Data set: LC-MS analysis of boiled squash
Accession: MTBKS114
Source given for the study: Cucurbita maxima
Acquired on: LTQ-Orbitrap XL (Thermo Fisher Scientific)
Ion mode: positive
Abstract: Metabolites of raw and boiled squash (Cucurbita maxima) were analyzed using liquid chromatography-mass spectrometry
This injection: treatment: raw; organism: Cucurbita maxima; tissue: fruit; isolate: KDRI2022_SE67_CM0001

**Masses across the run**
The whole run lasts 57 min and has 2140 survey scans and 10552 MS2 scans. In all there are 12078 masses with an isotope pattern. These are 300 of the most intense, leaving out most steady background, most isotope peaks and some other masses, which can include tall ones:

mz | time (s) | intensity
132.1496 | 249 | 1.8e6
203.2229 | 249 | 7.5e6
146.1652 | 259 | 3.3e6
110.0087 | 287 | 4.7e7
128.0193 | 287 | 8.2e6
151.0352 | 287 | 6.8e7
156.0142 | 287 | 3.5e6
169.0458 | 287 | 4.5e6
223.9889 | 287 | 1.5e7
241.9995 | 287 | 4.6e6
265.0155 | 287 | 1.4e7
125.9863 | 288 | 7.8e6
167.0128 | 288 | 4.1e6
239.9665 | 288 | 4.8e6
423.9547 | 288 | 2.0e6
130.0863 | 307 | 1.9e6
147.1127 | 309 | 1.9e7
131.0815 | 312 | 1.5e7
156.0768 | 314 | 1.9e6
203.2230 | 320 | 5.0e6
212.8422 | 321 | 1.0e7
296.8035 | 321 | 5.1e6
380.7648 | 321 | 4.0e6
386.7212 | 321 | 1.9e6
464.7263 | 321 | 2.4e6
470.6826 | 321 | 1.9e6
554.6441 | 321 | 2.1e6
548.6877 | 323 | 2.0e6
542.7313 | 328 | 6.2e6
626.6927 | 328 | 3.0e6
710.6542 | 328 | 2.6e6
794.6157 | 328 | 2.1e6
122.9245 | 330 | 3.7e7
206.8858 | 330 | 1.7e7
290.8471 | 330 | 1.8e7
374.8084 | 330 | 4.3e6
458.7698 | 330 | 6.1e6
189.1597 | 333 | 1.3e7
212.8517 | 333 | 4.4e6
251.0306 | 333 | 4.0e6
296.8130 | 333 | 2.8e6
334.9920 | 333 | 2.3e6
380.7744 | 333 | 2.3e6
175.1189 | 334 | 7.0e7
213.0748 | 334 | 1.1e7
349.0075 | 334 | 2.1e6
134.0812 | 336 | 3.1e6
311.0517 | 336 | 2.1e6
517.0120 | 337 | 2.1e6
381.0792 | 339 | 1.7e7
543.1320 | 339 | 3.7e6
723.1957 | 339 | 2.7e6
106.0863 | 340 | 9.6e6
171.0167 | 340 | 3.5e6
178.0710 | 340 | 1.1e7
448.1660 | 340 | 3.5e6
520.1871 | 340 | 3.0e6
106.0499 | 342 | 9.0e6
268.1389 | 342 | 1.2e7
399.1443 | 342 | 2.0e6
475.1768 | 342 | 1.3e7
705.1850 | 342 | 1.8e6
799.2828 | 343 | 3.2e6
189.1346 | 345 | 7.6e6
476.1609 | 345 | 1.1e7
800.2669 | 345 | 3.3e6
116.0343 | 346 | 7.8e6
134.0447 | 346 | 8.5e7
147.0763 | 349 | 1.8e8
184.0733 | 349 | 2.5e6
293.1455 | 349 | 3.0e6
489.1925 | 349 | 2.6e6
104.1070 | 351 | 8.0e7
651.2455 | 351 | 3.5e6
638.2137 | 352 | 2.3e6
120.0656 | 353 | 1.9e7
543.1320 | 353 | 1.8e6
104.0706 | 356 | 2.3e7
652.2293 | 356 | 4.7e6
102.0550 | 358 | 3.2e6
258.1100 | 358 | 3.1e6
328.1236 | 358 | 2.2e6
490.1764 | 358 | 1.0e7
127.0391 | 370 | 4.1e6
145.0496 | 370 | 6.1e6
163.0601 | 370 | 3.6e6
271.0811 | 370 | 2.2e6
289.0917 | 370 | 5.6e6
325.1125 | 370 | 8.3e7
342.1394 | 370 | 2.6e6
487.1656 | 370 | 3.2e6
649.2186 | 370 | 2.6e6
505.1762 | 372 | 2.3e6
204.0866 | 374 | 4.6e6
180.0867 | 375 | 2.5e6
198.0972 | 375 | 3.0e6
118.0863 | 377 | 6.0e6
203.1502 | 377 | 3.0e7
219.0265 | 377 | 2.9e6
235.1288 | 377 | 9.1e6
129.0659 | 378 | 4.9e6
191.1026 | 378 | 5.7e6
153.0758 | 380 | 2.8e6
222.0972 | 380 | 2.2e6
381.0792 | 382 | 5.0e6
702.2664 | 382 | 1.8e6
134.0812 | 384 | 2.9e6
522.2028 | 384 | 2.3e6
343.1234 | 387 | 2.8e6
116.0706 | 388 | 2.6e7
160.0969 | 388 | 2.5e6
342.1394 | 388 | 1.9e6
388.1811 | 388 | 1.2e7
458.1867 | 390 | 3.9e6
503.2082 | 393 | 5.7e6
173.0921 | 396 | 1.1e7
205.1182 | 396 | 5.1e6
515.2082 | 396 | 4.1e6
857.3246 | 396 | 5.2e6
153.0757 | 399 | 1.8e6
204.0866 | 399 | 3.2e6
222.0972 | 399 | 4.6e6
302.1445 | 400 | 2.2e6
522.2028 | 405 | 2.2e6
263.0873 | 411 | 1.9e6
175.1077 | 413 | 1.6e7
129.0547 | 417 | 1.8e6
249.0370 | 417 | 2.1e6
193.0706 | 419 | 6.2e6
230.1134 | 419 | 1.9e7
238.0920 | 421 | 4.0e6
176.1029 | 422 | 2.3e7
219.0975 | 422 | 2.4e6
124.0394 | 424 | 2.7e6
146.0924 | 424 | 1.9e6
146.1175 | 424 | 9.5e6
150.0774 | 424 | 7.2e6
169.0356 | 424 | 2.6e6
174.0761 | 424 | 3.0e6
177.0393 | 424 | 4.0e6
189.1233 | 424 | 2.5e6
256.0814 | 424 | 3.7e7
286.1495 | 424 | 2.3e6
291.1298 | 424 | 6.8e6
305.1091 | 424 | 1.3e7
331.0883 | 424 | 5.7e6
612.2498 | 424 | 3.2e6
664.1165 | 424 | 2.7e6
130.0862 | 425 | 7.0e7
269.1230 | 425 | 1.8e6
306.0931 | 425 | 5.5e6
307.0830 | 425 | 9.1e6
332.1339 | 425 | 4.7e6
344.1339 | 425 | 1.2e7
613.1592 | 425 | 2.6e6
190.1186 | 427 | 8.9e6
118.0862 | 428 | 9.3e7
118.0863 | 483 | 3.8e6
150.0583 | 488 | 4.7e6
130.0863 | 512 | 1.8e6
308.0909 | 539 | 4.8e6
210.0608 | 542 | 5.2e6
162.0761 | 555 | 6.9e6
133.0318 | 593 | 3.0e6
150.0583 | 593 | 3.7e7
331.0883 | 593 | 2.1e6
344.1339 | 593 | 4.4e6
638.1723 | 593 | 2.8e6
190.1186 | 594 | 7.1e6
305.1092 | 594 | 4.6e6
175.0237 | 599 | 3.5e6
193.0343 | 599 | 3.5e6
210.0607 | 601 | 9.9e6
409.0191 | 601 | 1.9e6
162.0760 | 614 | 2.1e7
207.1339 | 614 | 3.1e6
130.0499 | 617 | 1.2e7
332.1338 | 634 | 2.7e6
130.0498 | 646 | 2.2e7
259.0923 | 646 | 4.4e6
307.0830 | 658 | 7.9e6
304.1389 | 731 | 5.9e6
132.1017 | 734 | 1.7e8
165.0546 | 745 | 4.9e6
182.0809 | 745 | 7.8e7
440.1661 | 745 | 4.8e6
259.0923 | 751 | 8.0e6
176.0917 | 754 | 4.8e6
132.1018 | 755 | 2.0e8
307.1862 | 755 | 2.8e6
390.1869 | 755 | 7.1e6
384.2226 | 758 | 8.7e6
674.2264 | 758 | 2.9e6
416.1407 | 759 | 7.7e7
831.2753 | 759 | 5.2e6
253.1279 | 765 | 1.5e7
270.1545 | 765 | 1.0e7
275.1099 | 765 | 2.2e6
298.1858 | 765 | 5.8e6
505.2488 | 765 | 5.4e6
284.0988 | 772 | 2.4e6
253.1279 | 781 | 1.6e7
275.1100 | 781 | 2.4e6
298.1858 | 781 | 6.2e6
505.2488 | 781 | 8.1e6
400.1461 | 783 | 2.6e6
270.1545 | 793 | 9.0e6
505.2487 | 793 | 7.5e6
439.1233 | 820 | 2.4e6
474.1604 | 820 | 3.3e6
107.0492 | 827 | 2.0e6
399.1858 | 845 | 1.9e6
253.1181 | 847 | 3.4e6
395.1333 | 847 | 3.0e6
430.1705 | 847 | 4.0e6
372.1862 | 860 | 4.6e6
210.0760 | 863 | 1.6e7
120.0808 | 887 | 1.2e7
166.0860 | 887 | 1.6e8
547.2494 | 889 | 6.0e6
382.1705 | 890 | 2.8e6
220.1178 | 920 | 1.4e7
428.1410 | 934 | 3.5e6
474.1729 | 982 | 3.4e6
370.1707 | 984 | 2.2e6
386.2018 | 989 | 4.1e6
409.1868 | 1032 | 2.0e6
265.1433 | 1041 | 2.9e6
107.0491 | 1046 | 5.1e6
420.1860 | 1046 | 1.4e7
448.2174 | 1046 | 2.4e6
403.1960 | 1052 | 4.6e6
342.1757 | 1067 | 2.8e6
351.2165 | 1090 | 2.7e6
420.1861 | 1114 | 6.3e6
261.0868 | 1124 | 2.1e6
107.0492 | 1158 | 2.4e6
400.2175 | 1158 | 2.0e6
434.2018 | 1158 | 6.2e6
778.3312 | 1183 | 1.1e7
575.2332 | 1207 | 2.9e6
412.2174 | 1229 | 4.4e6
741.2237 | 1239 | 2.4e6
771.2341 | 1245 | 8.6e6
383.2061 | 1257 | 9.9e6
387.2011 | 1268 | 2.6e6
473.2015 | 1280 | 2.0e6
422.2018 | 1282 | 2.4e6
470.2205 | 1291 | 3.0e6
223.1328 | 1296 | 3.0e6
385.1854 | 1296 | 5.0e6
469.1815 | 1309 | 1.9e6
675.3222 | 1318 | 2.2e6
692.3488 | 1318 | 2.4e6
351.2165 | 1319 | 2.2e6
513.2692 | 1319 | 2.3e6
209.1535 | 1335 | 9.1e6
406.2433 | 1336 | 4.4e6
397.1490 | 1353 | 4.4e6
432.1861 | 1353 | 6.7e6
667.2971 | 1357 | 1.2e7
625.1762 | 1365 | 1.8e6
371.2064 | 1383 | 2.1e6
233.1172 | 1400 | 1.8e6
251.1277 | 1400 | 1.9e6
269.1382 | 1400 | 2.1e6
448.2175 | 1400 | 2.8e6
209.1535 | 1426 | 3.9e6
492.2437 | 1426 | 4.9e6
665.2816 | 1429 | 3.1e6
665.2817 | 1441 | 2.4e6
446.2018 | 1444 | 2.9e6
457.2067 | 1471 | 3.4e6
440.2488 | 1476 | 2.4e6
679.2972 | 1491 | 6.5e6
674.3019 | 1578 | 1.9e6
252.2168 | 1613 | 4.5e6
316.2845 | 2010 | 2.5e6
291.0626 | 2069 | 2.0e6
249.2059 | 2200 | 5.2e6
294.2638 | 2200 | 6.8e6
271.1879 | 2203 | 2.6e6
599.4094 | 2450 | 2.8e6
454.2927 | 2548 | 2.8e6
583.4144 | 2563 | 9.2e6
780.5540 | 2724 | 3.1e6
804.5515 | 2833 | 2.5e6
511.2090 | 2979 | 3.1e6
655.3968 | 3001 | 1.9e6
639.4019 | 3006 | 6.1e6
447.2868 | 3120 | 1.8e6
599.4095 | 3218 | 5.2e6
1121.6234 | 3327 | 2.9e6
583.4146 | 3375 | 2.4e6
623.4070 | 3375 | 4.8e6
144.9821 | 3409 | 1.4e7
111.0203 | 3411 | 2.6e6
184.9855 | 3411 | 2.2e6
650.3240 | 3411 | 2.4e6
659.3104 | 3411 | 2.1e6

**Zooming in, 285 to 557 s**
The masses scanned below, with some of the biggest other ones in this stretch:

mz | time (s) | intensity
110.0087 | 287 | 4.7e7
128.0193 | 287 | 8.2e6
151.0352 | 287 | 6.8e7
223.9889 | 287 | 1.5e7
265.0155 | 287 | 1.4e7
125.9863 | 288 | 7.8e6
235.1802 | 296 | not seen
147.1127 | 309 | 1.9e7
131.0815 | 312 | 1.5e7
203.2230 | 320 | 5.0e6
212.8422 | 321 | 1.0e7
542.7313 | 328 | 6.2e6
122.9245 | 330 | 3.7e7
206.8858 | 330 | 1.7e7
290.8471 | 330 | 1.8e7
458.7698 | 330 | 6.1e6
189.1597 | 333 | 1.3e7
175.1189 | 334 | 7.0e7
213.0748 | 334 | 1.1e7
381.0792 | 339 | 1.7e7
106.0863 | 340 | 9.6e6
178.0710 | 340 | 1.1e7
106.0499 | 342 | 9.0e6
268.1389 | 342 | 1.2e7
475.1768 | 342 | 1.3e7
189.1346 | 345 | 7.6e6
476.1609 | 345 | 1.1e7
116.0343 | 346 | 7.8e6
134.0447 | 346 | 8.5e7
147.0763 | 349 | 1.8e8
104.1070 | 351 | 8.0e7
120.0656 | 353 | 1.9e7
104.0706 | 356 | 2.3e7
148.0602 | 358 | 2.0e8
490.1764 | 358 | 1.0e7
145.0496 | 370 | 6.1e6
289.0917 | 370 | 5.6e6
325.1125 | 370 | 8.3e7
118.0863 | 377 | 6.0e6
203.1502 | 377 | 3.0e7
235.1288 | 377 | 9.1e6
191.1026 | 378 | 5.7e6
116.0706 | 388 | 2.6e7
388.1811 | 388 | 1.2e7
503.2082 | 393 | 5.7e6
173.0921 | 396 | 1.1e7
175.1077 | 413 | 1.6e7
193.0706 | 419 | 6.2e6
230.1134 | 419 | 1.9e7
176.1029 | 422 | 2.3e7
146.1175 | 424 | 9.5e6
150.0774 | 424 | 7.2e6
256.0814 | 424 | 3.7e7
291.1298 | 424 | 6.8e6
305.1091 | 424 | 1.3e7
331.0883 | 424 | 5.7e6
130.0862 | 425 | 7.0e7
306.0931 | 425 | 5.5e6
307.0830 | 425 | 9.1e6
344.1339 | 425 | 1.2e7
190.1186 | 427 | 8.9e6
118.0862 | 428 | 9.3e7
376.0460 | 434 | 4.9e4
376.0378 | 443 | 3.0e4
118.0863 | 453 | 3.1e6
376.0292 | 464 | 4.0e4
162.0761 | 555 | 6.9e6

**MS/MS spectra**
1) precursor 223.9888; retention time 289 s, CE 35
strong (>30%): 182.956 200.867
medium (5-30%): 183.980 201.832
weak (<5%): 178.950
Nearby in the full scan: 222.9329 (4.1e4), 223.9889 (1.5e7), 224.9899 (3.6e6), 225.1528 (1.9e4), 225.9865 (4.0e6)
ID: Likely inorganic or metal-containing ion. Estimated probability 0.65.

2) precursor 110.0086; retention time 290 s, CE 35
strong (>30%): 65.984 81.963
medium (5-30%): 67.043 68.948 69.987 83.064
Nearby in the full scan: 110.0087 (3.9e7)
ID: Likely inorganic or metal-containing ion. A better scan would help confirm this. Estimated probability 0.78.

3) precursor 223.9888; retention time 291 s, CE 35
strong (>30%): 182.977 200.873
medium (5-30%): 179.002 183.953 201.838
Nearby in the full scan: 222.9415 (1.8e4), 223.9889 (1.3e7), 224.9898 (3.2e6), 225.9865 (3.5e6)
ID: Likely inorganic or metal-containing ion. Estimated probability 0.65.

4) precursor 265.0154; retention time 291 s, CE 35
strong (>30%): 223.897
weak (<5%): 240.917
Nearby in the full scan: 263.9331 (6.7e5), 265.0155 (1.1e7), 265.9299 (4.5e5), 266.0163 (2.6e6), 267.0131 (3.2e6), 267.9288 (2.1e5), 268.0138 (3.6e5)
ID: Likely inorganic or metal-containing ion. Estimated probability 0.65.

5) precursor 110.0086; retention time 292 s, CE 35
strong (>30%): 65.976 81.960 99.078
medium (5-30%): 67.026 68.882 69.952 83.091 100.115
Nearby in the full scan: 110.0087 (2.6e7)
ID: Likely inorganic or metal-containing ion. A better scan would help confirm this. Estimated probability 0.78.

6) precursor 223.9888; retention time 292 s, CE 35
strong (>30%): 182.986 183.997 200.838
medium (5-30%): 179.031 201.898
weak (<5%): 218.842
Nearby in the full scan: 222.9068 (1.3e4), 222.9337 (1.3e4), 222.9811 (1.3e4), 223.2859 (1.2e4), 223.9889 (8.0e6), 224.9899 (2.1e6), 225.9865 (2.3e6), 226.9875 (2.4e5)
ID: Likely inorganic or metal-containing ion. Estimated probability 0.65.

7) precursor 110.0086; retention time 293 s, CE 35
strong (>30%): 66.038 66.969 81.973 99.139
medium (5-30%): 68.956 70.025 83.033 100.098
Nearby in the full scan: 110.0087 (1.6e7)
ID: Likely inorganic or metal-containing ion. A better scan would help confirm this. Estimated probability 0.77.

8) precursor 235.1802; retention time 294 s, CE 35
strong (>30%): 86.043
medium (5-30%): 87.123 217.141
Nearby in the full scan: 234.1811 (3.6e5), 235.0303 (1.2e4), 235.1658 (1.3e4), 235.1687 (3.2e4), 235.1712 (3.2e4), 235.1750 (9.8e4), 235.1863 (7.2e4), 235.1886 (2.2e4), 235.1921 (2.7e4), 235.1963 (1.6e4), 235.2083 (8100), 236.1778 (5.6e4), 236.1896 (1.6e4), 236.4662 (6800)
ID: Ion formula probably C14H23N2O+. Some main peaks are unassigned, so the spectrum may be mixed.

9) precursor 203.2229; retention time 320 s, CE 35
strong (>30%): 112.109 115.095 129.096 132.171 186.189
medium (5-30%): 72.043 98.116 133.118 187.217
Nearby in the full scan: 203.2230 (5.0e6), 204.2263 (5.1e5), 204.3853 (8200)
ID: Ion formula probably C10H27N4+. Some main peaks are unassigned, so the spectrum may be mixed.

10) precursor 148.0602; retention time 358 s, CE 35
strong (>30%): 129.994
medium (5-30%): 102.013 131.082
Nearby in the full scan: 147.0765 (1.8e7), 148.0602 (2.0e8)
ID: Ion formula probably C5H10NO4+. This ion alone may not settle the call. Some main peaks are unassigned, so the spectrum may be mixed.

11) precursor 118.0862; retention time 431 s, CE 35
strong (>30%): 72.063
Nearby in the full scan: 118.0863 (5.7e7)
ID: Ion formula probably C5H12NO2+. A better scan would help confirm this. Some main peaks are unassigned, so the spectrum may be mixed.

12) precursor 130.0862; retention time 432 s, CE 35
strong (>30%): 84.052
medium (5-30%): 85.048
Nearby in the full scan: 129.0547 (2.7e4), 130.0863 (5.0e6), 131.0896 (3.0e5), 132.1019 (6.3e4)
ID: Ion formula probably C6H12NO2+. A better scan would help confirm this. Some main peaks are unassigned, so the spectrum may be mixed.

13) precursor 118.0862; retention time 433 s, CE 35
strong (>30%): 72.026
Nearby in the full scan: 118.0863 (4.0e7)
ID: Ion formula probably C5H12NO2+. A better scan would help confirm this. Some main peaks are unassigned, so the spectrum may be mixed.

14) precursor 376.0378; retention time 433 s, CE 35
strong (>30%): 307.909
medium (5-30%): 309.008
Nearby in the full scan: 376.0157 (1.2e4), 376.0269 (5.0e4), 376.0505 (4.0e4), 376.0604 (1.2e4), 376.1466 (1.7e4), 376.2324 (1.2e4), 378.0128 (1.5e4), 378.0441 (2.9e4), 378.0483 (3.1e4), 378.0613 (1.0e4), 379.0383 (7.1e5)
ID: Ion formula probably C15H17Cl3N3O2+. A better scan would help confirm this. Some main peaks are unassigned, so the spectrum may be mixed.

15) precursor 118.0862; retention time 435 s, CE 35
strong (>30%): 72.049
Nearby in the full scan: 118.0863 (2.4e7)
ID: Ion formula probably C5H12NO2+. Some main peaks are unassigned, so the spectrum may be mixed.

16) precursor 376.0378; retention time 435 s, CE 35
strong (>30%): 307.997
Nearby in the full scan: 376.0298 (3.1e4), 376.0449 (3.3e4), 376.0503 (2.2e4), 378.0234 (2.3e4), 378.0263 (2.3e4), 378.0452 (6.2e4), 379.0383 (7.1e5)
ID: Ion formula probably C15H17Cl3N3O2+. A better scan would help confirm this. Some main peaks are unassigned, so the spectrum may be mixed.

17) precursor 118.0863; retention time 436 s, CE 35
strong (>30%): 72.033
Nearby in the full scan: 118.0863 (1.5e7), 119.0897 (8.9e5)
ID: Ion formula probably C5H12NO2+. A better scan would help confirm this. Some main peaks are unassigned, so the spectrum may be mixed.

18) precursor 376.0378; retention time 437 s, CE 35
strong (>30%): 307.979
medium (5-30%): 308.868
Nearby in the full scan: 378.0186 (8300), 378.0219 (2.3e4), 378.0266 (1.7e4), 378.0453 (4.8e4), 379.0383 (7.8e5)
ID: Ion formula probably C15H17Cl3N3O2+. A better scan would help confirm this.

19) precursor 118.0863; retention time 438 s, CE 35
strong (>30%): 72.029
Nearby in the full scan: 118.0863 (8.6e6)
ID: Ion formula probably C5H12NO2+. Some main peaks are unassigned, so the spectrum may be mixed.

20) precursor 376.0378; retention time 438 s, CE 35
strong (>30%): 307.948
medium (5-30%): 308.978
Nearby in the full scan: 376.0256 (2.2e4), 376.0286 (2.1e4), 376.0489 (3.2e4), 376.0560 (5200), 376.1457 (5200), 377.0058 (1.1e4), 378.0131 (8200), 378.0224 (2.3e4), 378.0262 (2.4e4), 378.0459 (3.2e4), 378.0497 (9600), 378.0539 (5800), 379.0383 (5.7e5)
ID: Ion formula probably C15H17Cl3N3O2+. A better scan would help confirm this. Some main peaks are unassigned, so the spectrum may be mixed.

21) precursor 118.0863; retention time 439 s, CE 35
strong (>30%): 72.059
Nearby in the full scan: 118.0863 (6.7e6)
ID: Ion formula probably C5H12NO2+. A better scan would help confirm this. Some main peaks are unassigned, so the spectrum may be mixed.

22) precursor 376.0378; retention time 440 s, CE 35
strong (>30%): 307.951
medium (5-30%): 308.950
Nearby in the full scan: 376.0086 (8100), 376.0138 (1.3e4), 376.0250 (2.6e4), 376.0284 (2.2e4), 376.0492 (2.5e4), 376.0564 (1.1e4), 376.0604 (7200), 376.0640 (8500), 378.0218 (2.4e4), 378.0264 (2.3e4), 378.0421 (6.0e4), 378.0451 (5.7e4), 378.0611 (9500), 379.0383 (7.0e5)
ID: Ion formula probably C15H17Cl3N3O2+. A better scan would help confirm this. Some main peaks are unassigned, so the spectrum may be mixed.

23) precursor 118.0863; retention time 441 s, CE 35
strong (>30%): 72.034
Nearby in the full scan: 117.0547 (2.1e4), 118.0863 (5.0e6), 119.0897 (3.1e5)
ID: Ion formula probably C5H12NO2+. A better scan would help confirm this. Some main peaks are unassigned, so the spectrum may be mixed.

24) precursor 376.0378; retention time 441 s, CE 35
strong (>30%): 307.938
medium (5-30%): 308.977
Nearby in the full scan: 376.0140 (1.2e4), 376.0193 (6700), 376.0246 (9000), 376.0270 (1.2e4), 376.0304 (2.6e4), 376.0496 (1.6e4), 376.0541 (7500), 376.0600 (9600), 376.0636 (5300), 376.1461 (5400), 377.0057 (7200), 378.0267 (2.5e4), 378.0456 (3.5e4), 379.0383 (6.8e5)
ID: Ion formula probably C15H17Cl3N3O2+. A better scan would help confirm this. Some main peaks are unassigned, so the spectrum may be mixed.

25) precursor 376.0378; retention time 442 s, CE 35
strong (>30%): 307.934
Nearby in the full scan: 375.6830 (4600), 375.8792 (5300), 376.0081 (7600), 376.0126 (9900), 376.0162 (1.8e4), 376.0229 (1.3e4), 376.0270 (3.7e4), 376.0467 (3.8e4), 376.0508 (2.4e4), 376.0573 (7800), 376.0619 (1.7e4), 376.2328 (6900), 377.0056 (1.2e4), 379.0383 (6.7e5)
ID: Ion formula probably C15H17Cl3N3O2+. A better scan would help confirm this. Some main peaks are unassigned, so the spectrum may be mixed.

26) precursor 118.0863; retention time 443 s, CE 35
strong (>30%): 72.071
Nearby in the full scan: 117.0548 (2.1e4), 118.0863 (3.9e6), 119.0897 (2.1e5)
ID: Ion formula probably C5H12NO2+. A better scan would help confirm this. Some main peaks are unassigned, so the spectrum may be mixed.

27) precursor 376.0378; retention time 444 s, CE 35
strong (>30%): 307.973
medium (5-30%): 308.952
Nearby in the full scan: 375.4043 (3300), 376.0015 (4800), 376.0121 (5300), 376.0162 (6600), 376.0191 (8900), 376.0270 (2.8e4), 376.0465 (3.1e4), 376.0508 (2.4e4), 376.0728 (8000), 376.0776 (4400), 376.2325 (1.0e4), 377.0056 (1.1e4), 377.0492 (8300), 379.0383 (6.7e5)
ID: [M+H]+ of C15H16Cl3N3O2; best candidate, uncertain: Prochloraz, CCCN(CCOc1c(Cl)cc(Cl)cc1Cl)C(=O)n1ccnc1. A better scan would help confirm this. Estimated probability 0.66.
Candidates for C15H16Cl3N3O2 [M+H]+, with the chance of each: Prochloraz, CCCN(CCOc1c(Cl)cc(Cl)cc1Cl)C(=O)n1ccnc1, p=0.66; other, p=0.34
Peak assignments: 307.973 = C10H9Cl3N3O2+ (loss of C5H8)

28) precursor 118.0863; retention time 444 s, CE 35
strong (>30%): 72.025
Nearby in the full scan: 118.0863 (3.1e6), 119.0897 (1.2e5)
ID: Ion formula probably C5H12NO2+. Some main peaks are unassigned, so the spectrum may be mixed.

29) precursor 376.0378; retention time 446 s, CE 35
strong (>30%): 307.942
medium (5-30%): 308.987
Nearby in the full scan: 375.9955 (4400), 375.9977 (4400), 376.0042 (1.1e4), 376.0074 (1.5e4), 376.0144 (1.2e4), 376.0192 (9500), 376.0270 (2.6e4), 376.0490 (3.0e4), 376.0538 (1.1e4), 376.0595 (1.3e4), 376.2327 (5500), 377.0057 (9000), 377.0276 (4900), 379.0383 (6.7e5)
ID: Ion formula probably C15H17Cl3N3O2+. A better scan would help confirm this. Some main peaks are unassigned, so the spectrum may be mixed.

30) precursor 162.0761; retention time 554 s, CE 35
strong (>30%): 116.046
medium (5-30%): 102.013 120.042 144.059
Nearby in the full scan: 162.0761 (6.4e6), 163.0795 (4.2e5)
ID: The ion is C6H12NO4+. Estimated probability 0.91.

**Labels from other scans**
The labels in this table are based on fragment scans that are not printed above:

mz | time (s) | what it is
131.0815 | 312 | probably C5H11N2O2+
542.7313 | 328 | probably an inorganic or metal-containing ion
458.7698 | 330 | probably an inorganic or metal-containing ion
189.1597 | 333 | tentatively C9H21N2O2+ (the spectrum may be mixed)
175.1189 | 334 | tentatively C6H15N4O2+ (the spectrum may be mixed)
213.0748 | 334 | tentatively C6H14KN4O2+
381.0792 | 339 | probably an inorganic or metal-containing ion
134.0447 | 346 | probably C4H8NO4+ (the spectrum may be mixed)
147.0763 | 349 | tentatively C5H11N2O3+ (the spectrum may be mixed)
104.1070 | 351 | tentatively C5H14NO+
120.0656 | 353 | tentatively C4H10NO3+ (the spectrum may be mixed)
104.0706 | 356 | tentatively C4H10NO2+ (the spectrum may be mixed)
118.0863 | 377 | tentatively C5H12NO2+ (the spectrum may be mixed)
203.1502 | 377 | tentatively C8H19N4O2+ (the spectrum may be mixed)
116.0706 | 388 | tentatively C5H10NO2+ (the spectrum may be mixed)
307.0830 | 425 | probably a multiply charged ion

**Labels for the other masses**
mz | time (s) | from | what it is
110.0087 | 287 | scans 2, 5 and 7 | probably an inorganic or metal-containing ion
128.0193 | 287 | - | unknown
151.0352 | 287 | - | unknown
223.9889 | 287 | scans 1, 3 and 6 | probably an inorganic or metal-containing ion
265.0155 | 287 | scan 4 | probably an inorganic or metal-containing ion
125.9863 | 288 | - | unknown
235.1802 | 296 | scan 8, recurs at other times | tentatively C14H23N2O+ (the spectrum may be mixed) (not in the survey scan, so doubtful) (perhaps background, or a peak's tail)
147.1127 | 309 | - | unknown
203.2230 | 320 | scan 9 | tentatively C10H27N4+ (the spectrum may be mixed)
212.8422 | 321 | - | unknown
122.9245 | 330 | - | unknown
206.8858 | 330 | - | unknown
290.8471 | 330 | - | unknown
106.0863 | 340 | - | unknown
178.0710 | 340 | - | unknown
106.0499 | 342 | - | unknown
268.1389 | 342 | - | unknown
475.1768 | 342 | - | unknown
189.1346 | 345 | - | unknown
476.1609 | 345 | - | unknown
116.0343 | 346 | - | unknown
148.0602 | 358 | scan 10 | tentatively C5H10NO4+ (the spectrum may be mixed)
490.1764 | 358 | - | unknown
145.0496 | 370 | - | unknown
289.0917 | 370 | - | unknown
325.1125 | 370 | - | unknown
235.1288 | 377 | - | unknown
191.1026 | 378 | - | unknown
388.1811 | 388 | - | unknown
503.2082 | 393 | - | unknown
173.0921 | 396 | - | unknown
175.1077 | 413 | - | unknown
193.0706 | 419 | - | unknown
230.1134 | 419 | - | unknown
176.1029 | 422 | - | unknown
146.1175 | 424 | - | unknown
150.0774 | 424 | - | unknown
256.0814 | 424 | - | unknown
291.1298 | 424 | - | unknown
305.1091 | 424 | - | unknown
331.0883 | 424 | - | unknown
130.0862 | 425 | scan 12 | tentatively C6H12NO2+ (the spectrum may be mixed)
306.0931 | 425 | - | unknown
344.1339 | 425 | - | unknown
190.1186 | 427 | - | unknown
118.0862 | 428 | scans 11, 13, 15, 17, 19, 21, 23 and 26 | tentatively C5H12NO2+ (the spectrum may be mixed)
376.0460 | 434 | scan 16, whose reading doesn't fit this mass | unknown
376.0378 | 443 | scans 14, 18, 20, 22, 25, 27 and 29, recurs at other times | tentatively Prochloraz, C15H16Cl3N3O2 [M+H]+ (perhaps background, or a peak's tail)
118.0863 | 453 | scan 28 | tentatively C5H12NO2+ (the spectrum may be mixed)
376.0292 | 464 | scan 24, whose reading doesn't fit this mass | unknown
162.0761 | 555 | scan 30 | C6H12NO4+